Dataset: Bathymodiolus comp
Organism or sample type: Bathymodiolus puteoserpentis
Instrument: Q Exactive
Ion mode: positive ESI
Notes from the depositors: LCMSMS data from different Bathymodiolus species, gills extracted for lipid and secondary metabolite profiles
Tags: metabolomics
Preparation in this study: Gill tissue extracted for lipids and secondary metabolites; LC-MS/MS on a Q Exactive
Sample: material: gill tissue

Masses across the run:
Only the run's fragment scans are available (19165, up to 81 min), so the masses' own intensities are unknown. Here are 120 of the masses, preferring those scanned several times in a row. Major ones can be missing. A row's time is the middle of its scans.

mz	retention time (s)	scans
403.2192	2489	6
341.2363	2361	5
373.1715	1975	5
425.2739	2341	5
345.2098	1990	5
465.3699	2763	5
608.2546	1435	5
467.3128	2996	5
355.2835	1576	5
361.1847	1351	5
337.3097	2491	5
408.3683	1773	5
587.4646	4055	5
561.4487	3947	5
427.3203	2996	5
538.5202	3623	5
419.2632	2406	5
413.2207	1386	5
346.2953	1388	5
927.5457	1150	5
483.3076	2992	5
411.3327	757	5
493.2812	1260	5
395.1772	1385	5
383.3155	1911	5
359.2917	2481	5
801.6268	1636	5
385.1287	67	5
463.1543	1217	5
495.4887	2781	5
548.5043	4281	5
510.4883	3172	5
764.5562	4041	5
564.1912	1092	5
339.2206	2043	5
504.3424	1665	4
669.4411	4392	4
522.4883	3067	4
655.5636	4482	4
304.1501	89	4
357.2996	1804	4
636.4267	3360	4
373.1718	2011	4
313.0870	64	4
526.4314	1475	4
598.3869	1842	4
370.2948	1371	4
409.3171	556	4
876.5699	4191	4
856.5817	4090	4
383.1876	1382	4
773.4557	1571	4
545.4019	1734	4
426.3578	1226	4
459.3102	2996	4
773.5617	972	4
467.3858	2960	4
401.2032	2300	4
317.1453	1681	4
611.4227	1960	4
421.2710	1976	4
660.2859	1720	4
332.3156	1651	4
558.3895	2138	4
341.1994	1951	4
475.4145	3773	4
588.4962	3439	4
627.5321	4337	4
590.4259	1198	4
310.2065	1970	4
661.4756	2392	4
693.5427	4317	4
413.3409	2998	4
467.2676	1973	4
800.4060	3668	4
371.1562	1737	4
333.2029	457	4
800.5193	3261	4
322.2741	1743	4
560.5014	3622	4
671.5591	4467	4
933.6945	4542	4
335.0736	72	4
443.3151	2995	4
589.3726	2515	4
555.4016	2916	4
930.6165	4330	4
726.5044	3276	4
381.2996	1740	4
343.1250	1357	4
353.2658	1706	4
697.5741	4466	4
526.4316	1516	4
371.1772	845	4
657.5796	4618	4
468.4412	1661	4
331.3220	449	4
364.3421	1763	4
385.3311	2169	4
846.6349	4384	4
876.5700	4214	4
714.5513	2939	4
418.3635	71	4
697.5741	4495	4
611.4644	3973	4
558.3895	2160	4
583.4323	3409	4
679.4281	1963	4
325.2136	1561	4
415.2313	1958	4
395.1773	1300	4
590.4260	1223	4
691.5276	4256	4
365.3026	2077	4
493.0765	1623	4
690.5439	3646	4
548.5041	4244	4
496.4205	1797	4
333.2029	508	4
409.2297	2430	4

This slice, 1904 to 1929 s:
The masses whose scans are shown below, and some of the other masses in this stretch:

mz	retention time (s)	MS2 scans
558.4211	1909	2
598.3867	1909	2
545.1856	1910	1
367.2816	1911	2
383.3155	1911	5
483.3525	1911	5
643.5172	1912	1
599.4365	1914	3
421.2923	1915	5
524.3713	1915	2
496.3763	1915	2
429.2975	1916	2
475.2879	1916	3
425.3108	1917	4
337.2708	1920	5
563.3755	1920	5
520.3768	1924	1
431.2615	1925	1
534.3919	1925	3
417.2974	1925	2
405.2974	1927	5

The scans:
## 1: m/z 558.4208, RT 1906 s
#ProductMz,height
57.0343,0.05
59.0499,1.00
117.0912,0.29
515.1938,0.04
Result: [M+NH4]+ of C27H56O10; best candidate, uncertain: PPG (9), CC(O)COC(C)COC(C)COC(C)COC(C)COC(C)COC(C)COC(C)COC(C)CO. Estimated probability 0.57. Class: Organooxygen compounds.
Possible structures for C27H56O10 [M+NH4]+ (probability):
- PPG (9), CC(O)COC(C)COC(C)COC(C)COC(C)COC(C)COC(C)COC(C)COC(C)CO: 0.57
- something else: 0.43
Fragment ions:
- m/z 117.0912 C6H13O2+
- m/z 59.0499 C3H7O+
- m/z 57.0343 C3H5O+

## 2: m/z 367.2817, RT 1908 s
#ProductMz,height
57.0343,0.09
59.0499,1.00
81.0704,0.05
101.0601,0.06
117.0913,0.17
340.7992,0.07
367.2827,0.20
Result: Ion C20H40NaO4+, likely [M+Na]+ of C20H40O4; structure open. Estimated probability 0.81.
Fragment ions:
- m/z 367.2827 C20H40NaO4+ precursor
- m/z 117.0913 C6H13O2+
- m/z 101.0601 C5H9O2+
- m/z 81.0704 C6H9+
- m/z 59.0499 C3H7O+
- m/z 57.0343 C3H5O+

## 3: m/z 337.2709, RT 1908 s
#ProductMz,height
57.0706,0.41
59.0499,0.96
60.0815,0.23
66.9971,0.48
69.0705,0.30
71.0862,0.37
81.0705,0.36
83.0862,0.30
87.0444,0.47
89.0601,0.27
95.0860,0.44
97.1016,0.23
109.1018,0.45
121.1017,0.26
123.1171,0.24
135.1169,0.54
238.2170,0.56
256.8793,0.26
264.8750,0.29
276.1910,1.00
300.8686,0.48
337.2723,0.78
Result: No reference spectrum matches. Formula: undetermined. Small ions: 135.1169 C10H15+, 123.1171 C9H15+, 121.1017 C9H13+, 109.1018 C8H13+, 97.1016 C7H13+, 95.0860 C7H11+, 89.0601 C4H9O2+, 87.0444 C4H7O2+, 83.0862 C6H11+, 81.0705 C6H9+, 71.0862 C5H11+, 69.0705 C5H9+.

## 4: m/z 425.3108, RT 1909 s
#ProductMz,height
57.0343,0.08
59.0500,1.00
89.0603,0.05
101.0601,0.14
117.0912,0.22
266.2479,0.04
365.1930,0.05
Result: [M+H]+ of C21H44O8, probably PPG (7), CC(O)COC(C)COC(C)COC(C)COC(C)COC(C)COC(C)CO. Estimated probability 0.71. Class: Organooxygen compounds.
Possible structures for C21H44O8 [M+H]+ (probability):
- PPG (7), CC(O)COC(C)COC(C)COC(C)COC(C)COC(C)COC(C)CO: 0.71
- something else: 0.29
Fragment ions:
- m/z 117.0912 C6H13O2+
- m/z 101.0601 C5H9O2+
- m/z 89.0603 C4H9O2+
- m/z 59.0500 C3H7O+
- m/z 57.0343 C3H5O+

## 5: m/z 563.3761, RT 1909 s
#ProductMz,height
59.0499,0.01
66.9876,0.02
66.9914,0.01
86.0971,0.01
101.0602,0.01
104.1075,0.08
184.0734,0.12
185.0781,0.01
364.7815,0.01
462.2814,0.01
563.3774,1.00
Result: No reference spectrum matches. Formula: undetermined. Small ions: 104.1075 C5H14NO+, 86.0971 C5H12N+.

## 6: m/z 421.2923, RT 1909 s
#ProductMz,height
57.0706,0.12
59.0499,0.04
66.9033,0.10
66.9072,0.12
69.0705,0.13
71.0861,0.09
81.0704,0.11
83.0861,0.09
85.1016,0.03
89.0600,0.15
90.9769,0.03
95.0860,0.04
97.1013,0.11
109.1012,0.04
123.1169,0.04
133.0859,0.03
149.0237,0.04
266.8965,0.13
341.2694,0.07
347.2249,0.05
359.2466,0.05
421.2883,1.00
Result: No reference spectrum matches. Formula: undetermined. Small ions: 133.0859 C6H13O3+, 123.1169 C9H15+, 109.1012 C8H13+, 97.1013 C7H13+, 95.0860 C7H11+, 89.0600 C4H9O2+, 85.1016 C6H13+, 83.0861 C6H11+, 81.0704 C6H9+, 71.0861 C5H11+, 69.0705 C5H9+.

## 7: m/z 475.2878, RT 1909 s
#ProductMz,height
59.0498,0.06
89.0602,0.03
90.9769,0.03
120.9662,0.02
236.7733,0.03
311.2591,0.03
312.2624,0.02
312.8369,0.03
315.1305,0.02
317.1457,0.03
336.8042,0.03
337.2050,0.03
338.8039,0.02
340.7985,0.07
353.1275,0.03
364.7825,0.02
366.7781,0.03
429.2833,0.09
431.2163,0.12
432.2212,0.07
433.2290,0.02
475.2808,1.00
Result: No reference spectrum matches. Formula: undetermined. Mass differences fit CH2O2 to 429.2833. Small ions: 89.0602 C4H9O2+, 59.0498 C3H7O+.

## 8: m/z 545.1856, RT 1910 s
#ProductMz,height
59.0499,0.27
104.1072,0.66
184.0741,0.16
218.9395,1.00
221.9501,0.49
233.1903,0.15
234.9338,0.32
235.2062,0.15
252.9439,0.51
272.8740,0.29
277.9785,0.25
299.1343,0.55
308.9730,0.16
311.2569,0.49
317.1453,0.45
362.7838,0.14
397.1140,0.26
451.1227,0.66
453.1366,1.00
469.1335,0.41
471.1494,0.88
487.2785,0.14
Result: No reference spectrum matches. Formula: undetermined. Small ions: 104.1072 C5H14NO+, 59.0499 C3H7O+.

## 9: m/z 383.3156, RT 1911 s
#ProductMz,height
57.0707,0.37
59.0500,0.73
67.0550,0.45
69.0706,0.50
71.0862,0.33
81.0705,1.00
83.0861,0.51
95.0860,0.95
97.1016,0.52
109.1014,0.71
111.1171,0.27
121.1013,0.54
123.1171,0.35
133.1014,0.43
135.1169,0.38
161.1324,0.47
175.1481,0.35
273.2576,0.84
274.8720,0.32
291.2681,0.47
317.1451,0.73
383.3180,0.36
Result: Tentatively the lipid MG 20:2 (C23H42O4, [M+H]+). Estimated probability 0.64.
Fragment ions:
- m/z 383.3180 C23H43O4+ precursor
- m/z 273.2576 C20H33+
- m/z 175.1481 C13H19+
- m/z 161.1324 C12H17+
- m/z 135.1169 C10H15+
- m/z 133.1014 C10H13+
- m/z 123.1171 C9H15+
- m/z 121.1013 C9H13+
- m/z 111.1171 C8H15+
- m/z 109.1014 C8H13+
- m/z 97.1016 C7H13+
- m/z 95.0860 C7H11+
- m/z 83.0861 C6H11+
- m/z 81.0705 C6H9+
- m/z 71.0862 C5H11+
- m/z 69.0706 C5H9+
- m/z 67.0550 C5H7+
- m/z 59.0500 C3H7O+
- m/z 57.0707 C4H9+

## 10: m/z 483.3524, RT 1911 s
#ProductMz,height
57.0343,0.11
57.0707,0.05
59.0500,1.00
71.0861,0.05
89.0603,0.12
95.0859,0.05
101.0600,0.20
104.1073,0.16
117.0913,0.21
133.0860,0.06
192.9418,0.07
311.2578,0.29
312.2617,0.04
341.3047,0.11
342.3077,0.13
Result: [M+H]+ of C24H50O9; probably PPG (8), CC(O)COC(C)COC(C)COC(C)COC(C)COC(C)COC(C)COC(C)CO or a near isomer. Estimated probability 0.81. Class: Organooxygen compounds.
Possible structures for C24H50O9 [M+H]+ (probability):
- PPG (8), CC(O)COC(C)COC(C)COC(C)COC(C)COC(C)COC(C)COC(C)CO: 0.21
- CC(O)COC(C)COC(C)COC(C)COCC(C)OCC(C)OCC(C)OCC(C)O: 0.13
- something else: 0.66
Fragment ions:
- m/z 133.0860 C6H13O3+
- m/z 117.0913 C6H13O2+
- m/z 101.0600 C5H9O2+
- m/z 95.0859 C7H11+
- m/z 89.0603 C4H9O2+
- m/z 71.0861 C5H11+
- m/z 59.0500 C3H7O+
- m/z 57.0707 C4H9+
- m/z 57.0343 C3H5O+

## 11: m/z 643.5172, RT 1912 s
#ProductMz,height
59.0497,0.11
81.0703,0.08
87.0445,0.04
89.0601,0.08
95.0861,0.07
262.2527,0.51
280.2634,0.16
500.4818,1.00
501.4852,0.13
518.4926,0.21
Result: Composition C36H72N2O5P+; not identified further.

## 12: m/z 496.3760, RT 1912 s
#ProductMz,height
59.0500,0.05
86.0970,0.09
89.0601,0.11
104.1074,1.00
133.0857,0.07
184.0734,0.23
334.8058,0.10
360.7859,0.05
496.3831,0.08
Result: Tentatively the lipid LPC O-17:0 (C25H54NO6P, [M+H]+). Estimated probability 0.61.
Fragment ions:
- m/z 496.3831 C25H55NO6P+ precursor
- m/z 184.0734 C5H15NO4P+
- m/z 104.1074 C5H14NO+
- m/z 86.0970 C5H12N+
- m/z 59.0500 C3H7O+

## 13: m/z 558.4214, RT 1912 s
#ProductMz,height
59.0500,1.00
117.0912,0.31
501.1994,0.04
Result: [M+NH4]+ of C27H56O10; best candidate, uncertain: PPG (9), CC(O)COC(C)COC(C)COC(C)COC(C)COC(C)COC(C)COC(C)COC(C)CO. Estimated probability 0.58. Class: Organooxygen compounds.
Possible structures for C27H56O10 [M+NH4]+ (probability):
- PPG (9), CC(O)COC(C)COC(C)COC(C)COC(C)COC(C)COC(C)COC(C)COC(C)CO: 0.58
- something else: 0.42
Fragment ions:
- m/z 117.0912 C6H13O2+
- m/z 59.0500 C3H7O+

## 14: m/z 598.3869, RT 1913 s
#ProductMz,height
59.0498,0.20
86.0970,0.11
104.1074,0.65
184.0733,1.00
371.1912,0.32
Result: LPC 24:5, C32H56NO7P, [M+H]+; lysophosphatidylcholine by its class-specific fragments.
Fragment ions:
- m/z 184.0733 C5H15NO4P+
- m/z 104.1074 C5H14NO+
- m/z 86.0970 C5H12N+
- m/z 59.0498 C3H7O+

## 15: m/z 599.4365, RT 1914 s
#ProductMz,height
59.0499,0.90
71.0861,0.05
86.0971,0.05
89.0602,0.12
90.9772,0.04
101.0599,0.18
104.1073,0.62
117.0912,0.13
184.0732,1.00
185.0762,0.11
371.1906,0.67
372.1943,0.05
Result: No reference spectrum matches. Formula: undetermined. Small ions: 117.0912 C6H13O2+, 104.1073 C5H14NO+, 101.0599 C5H9O2+, 89.0602 C4H9O2+, 86.0971 C5H12N+.

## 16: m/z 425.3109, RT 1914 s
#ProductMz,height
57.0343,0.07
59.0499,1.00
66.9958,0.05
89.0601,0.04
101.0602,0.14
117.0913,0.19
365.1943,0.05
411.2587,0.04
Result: [M+H]+ of C21H44O8, probably PPG (7), CC(O)COC(C)COC(C)COC(C)COC(C)COC(C)COC(C)CO. Estimated probability 0.70. Class: Organooxygen compounds.
Possible structures for C21H44O8 [M+H]+ (probability):
- PPG (7), CC(O)COC(C)COC(C)COC(C)COC(C)COC(C)COC(C)CO: 0.70
- something else: 0.30
Fragment ions:
- m/z 117.0913 C6H13O2+
- m/z 101.0602 C5H9O2+
- m/z 89.0601 C4H9O2+
- m/z 59.0499 C3H7O+
- m/z 57.0343 C3H5O+

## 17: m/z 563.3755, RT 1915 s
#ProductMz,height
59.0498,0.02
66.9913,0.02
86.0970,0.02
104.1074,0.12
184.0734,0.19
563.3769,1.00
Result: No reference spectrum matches. Formula: undetermined. Small ions: 104.1074 C5H14NO+, 86.0970 C5H12N+, 59.0498 C3H7O+.

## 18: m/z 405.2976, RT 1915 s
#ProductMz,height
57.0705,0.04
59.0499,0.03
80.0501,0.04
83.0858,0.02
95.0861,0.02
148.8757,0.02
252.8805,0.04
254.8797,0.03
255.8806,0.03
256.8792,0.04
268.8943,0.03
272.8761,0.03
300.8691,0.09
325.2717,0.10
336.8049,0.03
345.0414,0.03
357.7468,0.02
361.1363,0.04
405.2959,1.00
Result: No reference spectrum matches. Formula: undetermined. Small ions: 95.0861 C7H11+, 83.0858 C6H11+, 80.0501 C5H6N+, 59.0499 C3H7O+, 57.0705 C4H9+.

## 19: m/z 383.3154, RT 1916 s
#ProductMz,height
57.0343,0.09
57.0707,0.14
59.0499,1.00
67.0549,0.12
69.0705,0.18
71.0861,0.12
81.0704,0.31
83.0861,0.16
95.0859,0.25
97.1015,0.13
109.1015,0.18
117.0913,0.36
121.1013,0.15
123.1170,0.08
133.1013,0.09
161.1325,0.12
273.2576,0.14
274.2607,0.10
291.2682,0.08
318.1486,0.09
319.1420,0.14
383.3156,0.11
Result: Tentatively the lipid MG 20:2 (C23H42O4, [M+H]+). Estimated probability 0.61.
Fragment ions:
- m/z 383.3156 C23H43O4+ precursor
- m/z 291.2682 C20H35O+ (C3H8O3 lost)
- m/z 273.2576 C20H33+
- m/z 161.1325 C12H17+
- m/z 133.1013 C10H13+
- m/z 123.1170 C9H15+
- m/z 121.1013 C9H13+
- m/z 117.0913 C6H13O2+
- m/z 109.1015 C8H13+
- m/z 97.1015 C7H13+
- m/z 95.0859 C7H11+
- m/z 83.0861 C6H11+
- m/z 81.0704 C6H9+
- m/z 71.0861 C5H11+
- m/z 69.0705 C5H9+
- m/z 67.0549 C5H7+
- m/z 59.0499 C3H7O+
- m/z 57.0707 C4H9+
- m/z 57.0343 C3H5O+

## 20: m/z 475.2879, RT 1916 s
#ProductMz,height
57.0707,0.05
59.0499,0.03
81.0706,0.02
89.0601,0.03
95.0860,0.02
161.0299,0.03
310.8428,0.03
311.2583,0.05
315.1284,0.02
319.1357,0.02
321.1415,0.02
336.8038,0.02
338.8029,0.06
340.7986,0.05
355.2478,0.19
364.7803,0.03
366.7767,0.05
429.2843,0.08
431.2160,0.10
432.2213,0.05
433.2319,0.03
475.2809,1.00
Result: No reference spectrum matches. Formula: undetermined. Mass differences fit CH2O2 to 429.2843. Small ions: 95.0860 C7H11+, 89.0601 C4H9O2+, 81.0706 C6H9+.

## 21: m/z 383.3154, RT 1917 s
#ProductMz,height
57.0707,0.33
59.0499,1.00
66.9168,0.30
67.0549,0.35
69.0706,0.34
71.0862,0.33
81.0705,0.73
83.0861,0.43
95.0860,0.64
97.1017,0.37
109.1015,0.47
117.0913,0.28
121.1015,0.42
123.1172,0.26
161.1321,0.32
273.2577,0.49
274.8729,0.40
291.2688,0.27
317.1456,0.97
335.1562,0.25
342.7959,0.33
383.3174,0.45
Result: Tentatively the lipid MG 20:2 (C23H42O4, [M+H]+). Estimated probability 0.64.
Fragment ions:
- m/z 383.3174 C23H43O4+ precursor
- m/z 291.2688 C20H35O+ (C3H8O3 lost)
- m/z 273.2577 C20H33+
- m/z 161.1321 C12H17+
- m/z 123.1172 C9H15+
- m/z 121.1015 C9H13+
- m/z 117.0913 C6H13O2+
- m/z 109.1015 C8H13+
- m/z 97.1017 C7H13+
- m/z 95.0860 C7H11+
- m/z 83.0861 C6H11+
- m/z 81.0705 C6H9+
- m/z 71.0862 C5H11+
- m/z 69.0706 C5H9+
- m/z 67.0549 C5H7+
- m/z 59.0499 C3H7O+
- m/z 57.0707 C4H9+

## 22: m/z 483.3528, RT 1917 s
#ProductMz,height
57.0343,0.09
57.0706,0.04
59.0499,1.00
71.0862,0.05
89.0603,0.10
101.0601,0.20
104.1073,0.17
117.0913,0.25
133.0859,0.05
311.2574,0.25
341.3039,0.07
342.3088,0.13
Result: [M+H]+ of C24H50O9; probably PPG (8), CC(O)COC(C)COC(C)COC(C)COC(C)COC(C)COC(C)COC(C)CO or a near isomer. Estimated probability 0.81. Class: Organooxygen compounds.
Possible structures for C24H50O9 [M+H]+ (probability):
- PPG (8), CC(O)COC(C)COC(C)COC(C)COC(C)COC(C)COC(C)COC(C)CO: 0.21
- CC(O)COC(C)COC(C)COC(C)COCC(C)OCC(C)OCC(C)OCC(C)O: 0.13
- something else: 0.66
Fragment ions:
- m/z 133.0859 C6H13O3+
- m/z 117.0913 C6H13O2+
- m/z 101.0601 C5H9O2+
- m/z 89.0603 C4H9O2+
- m/z 71.0862 C5H11+
- m/z 59.0499 C3H7O+
- m/z 57.0706 C4H9+
- m/z 57.0343 C3H5O+

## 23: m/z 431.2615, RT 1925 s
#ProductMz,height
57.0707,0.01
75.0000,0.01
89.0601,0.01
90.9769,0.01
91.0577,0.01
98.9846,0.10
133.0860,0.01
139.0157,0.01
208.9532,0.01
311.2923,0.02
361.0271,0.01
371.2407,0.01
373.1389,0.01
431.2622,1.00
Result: Ion C20H40NaO8+, likely [M+Na]+ of C20H40O8; structure open. This ion alone may not settle the call. Estimated probability 0.86.
Fragment ions:
- m/z 431.2622 C20H40NaO8+ precursor
- m/z 371.2407 C18H36NaO6+ (C2H4O2 lost)
- m/z 133.0860 C6H13O3+
- m/z 89.0601 C4H9O2+
- m/z 57.0707 C4H9+

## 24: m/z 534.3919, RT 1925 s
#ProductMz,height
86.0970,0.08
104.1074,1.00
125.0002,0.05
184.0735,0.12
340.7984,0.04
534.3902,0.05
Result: Composition C28H57NO6P+; not identified further. Estimated probability 0.99. Class: Glycerophospholipids.
Fragment ions:
- m/z 534.3902 C28H57NO6P+ precursor
- m/z 184.0735 C5H15NO4P+
- m/z 125.0002 C2H6O4P+
- m/z 104.1074 C5H14NO+
- m/z 86.0970 C5H12N+

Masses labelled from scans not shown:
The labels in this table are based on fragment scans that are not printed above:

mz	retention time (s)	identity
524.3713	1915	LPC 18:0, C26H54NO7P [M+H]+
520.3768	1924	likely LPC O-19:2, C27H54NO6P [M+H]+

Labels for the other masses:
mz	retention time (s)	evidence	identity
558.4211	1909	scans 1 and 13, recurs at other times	tentatively PPG (9), C27H56O10 [M+NH4]+, usually a lab contaminant (perhaps background, or a peak's tail)
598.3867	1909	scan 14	LPC 24:5, C32H56NO7P [M+H]+
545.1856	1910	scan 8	not assigned
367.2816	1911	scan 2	probably C20H40O4 [M+Na]+
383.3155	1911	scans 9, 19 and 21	tentatively MG 20:2, C23H42O4 [M+H]+
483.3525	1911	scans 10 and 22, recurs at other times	likely PPG (8) or an isomer, C24H50O9 [M+H]+, usually a lab contaminant (perhaps background, or a peak's tail)
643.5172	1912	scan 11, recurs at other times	probably C36H72N2O5P+ (perhaps background, or a peak's tail)
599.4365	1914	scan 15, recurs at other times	not assigned (perhaps background, or a peak's tail)
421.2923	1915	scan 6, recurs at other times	not assigned (perhaps background, or a peak's tail)
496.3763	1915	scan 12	tentatively LPC O-17:0, C25H54NO6P [M+H]+
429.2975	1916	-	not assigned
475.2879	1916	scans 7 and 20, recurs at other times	not assigned (perhaps background, or a peak's tail)
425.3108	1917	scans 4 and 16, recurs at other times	likely PPG (7), C21H44O8 [M+H]+, usually a lab contaminant (perhaps background, or a peak's tail)
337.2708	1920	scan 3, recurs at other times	not assigned (perhaps background, or a peak's tail)
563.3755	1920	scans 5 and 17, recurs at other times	not assigned (perhaps background, or a peak's tail)
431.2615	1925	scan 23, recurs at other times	probably C20H40O8 [M+Na]+ (perhaps background, or a peak's tail)
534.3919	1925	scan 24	C28H57NO6P+
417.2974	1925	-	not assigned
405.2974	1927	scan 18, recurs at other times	not assigned (perhaps background, or a peak's tail)